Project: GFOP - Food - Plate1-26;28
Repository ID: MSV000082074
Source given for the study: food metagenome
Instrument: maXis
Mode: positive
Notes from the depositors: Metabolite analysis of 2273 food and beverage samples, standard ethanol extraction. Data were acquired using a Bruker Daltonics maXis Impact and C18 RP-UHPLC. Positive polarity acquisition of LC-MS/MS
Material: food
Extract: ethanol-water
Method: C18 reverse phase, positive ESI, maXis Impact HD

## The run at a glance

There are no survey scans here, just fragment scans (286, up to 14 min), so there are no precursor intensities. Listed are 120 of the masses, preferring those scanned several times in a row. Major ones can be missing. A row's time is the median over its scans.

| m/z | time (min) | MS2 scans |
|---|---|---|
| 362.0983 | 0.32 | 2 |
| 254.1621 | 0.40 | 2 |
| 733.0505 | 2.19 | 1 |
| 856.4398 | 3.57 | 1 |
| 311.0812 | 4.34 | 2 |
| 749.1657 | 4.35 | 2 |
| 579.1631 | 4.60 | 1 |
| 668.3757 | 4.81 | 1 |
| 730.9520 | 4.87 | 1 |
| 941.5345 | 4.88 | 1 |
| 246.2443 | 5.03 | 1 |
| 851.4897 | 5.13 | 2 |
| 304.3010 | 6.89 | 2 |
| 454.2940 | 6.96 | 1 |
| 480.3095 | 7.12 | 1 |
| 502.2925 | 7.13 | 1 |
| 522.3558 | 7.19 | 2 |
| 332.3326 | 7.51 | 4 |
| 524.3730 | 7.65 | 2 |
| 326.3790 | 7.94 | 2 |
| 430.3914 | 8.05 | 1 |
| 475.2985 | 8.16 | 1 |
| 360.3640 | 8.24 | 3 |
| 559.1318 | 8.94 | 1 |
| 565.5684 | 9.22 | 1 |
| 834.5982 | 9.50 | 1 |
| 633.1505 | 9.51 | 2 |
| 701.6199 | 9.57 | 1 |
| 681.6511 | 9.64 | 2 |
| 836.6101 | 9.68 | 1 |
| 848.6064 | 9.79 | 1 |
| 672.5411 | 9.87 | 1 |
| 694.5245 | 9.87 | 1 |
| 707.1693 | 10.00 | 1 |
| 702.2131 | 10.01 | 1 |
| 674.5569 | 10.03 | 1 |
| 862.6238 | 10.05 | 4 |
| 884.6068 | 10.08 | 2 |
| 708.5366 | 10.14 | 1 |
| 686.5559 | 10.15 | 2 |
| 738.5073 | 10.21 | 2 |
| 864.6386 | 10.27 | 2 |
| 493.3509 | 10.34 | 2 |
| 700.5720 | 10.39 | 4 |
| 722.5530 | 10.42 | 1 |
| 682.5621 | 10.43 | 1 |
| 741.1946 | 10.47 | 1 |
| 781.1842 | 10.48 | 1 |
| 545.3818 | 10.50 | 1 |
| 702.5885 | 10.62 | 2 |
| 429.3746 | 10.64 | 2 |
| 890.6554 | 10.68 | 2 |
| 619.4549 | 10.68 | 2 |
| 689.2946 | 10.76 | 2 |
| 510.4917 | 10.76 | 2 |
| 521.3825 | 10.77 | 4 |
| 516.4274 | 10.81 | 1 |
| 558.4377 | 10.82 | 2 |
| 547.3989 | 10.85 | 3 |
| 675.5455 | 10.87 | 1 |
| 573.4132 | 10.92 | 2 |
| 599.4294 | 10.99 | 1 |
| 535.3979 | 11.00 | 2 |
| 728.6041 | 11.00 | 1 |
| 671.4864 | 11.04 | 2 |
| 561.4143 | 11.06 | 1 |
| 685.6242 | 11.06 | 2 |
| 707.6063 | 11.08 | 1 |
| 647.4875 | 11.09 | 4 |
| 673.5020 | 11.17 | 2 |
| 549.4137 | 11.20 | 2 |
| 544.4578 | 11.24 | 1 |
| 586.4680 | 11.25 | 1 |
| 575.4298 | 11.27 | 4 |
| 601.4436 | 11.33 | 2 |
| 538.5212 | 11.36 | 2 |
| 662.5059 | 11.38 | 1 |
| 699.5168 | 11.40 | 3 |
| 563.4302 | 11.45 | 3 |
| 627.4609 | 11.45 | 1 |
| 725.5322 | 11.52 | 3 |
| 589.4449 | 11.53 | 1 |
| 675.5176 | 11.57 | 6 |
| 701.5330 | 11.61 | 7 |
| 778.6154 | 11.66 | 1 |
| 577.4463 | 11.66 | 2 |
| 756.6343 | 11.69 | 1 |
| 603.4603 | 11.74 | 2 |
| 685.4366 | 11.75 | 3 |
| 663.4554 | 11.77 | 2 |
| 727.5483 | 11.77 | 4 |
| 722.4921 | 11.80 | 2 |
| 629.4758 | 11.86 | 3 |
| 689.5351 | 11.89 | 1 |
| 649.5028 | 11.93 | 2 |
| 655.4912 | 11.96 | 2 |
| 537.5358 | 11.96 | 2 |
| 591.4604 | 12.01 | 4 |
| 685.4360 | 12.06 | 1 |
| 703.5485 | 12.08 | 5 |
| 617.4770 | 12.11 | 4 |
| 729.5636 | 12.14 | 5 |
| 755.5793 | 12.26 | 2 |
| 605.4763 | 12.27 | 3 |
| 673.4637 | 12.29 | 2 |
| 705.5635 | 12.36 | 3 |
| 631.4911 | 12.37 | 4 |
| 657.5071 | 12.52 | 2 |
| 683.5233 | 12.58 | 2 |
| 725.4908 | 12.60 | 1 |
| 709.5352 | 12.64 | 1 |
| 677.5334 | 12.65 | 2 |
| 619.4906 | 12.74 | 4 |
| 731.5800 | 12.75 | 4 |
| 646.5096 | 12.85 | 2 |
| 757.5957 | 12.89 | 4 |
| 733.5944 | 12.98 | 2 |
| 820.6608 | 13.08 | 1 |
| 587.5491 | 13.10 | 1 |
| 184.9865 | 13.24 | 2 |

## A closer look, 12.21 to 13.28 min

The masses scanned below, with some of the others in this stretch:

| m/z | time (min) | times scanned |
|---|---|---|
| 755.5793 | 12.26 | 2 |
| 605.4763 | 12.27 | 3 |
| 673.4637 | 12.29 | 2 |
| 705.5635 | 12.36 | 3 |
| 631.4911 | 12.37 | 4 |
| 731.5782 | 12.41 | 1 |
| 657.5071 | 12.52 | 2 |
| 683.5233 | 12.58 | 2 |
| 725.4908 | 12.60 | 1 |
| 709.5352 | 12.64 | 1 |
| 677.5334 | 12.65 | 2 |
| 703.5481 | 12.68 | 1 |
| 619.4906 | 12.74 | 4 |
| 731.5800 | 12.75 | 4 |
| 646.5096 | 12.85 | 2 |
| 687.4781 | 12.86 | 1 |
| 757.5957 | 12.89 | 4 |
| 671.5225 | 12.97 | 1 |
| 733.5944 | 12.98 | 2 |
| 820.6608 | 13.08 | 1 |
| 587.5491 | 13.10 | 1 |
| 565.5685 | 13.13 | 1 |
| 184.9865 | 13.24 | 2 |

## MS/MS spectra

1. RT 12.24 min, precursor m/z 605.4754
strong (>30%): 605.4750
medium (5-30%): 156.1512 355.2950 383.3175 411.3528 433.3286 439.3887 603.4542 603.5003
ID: The ion is C35H66NaO6+. A better scan would help confirm this.

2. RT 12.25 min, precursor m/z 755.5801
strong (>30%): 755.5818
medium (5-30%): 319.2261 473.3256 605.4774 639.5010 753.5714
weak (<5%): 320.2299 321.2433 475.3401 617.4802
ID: Ion formula probably C45H80NaO7+.
Peak assignments:
  755.5818 precursor
  639.5010 C39H68NaO5+ (C6H12O2 lost)
  605.4774 C35H66NaO6+ (C10H14O lost)
  475.3401 C27H48NaO5+
  473.3256 C27H46NaO5+
  319.2261 C18H32NaO3+

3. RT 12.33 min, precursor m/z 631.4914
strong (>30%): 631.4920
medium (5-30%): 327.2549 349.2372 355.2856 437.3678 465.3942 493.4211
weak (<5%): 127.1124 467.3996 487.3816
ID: Ion formula probably C37H68NaO6+.
Peak assignments:
  631.4920 precursor
  349.2372 C19H34NaO4+
  327.2549 C19H35O4+
  127.1124 C8H15O+

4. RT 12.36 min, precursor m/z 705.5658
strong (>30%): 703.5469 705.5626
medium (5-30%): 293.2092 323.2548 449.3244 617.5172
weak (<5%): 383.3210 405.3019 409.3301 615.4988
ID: Tentative formulas, best first: C38H77N2O9+, score 0.26.

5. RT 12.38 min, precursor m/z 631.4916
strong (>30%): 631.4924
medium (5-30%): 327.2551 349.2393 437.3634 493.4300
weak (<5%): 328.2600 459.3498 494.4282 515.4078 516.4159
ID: Ion formula probably C37H68NaO6+.
Peak assignments:
  631.4924 precursor
  515.4078 C31H56NaO4+ (C6H12O2 lost)
  493.4300 C31H57O4+ (C6H11NaO2 lost)
  459.3498 C27H48NaO4+ (C10H20O2 lost)
  349.2393 C21H33O4+
  327.2551 C19H35O4+

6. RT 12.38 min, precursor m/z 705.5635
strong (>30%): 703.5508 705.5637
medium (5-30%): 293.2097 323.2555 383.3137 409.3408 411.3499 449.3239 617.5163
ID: Ion formula probably C41H78NaO7+.

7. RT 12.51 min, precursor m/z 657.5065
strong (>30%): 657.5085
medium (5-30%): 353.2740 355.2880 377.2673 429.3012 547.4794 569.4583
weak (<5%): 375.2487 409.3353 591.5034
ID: The ion is C39H70NaO6+. Class: Glycerolipids.
Peak assignments:
  657.5085 precursor
  591.5034 C37H67O5+ (C2H3NaO lost)
  429.3012 C25H42NaO4+
  409.3353 C25H45O4+
  377.2673 C21H38NaO4+
  355.2880 C21H39O4+

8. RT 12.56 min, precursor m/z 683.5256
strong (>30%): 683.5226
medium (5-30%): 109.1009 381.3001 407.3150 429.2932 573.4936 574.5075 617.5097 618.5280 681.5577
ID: Ion formula probably C41H72NaO6+. A better scan would help confirm this.

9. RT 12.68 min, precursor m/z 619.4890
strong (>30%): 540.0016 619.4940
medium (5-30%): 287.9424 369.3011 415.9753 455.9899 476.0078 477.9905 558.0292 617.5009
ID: Ion formula probably C36H68NaO6+. A better scan would help confirm this.

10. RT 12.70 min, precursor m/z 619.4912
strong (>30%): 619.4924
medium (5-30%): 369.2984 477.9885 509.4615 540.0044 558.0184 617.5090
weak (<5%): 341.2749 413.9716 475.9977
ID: The ion is C36H68NaO6+.

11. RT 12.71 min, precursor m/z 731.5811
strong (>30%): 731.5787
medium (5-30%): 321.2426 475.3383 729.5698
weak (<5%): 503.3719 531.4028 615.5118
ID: Tentative formulas, best first: C40H79N2O9+, score 0.39.

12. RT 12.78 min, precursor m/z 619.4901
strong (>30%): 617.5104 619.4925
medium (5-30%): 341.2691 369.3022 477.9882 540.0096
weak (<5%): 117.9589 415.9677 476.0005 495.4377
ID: The ion is C36H68NaO6+. A better scan would help confirm this.

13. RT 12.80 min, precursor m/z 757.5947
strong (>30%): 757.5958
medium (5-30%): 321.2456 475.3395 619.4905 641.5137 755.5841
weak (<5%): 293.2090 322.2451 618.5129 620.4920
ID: Ion formula probably C45H82NaO7+.
Peak assignments:
  757.5958 precursor
  641.5137 C39H70NaO5+ (C6H12O2 lost)
  475.3395 C27H48NaO5+
  321.2456 C20H33O3+
  293.2090 C16H30NaO3+

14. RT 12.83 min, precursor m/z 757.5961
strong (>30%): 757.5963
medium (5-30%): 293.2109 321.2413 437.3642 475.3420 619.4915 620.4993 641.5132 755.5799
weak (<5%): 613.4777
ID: Ion formula probably C45H82NaO7+.
Peak assignments:
  757.5963 precursor
  641.5132 C39H70NaO5+ (C6H12O2 lost)
  619.4915 C36H68NaO6+ (C9H14O lost)
  321.2413 C18H34NaO3+
  293.2109 C16H30NaO3+

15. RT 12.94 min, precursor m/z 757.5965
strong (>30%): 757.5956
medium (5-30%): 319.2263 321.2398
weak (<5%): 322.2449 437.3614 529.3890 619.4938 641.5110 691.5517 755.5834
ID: Ion formula probably C45H82NaO7+.
Peak assignments:
  757.5956 precursor
  529.3890 C31H54NaO5+
  437.3614 C25H50NaO4+
  319.2263 C18H32NaO3+

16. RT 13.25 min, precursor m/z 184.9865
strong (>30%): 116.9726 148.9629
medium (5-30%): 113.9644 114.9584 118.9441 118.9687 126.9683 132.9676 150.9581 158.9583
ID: Likely inorganic or metal-containing ion.

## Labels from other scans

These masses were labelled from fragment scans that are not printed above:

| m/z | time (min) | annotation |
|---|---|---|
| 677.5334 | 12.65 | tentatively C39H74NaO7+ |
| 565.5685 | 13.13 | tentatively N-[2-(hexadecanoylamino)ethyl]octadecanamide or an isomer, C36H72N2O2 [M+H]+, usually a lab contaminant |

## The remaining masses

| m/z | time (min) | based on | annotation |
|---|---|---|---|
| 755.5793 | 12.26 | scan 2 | tentatively C45H80NaO7+ |
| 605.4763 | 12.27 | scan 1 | probably C35H66NaO6+ |
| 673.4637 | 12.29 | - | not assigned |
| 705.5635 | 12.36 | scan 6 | tentatively C41H78NaO7+ |
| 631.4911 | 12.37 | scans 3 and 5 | tentatively C37H68NaO6+ |
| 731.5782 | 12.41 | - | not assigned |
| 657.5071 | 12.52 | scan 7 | C39H70NaO6+ |
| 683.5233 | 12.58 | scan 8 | tentatively C41H72NaO6+ |
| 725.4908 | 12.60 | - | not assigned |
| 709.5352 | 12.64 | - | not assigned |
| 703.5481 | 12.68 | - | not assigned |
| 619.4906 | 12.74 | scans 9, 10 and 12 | tentatively C36H68NaO6+ |
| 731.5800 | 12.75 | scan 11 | not assigned |
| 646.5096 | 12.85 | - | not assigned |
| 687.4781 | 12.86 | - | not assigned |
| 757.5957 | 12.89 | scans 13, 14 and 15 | tentatively C45H82NaO7+ |
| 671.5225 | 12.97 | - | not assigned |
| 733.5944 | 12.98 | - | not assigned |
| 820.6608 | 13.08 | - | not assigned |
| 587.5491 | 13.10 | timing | probably [M+Na]+ of the molecule that gives 565.5685 (tentatively N-[2-(hexadecanoylamino)ethyl]octadecanamide or an isomer), usually a lab contaminant |
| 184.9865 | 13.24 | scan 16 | probably an inorganic or metal-containing ion |

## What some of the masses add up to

- At 13.13 min, 2 masses probably come from one molecule, tentatively N-[2-(hexadecanoylamino)ethyl]octadecanamide or an isomer (C36H72N2O2), usually a lab contaminant: 565.5685 [M+H]+ and 587.5491 [M+Na]+.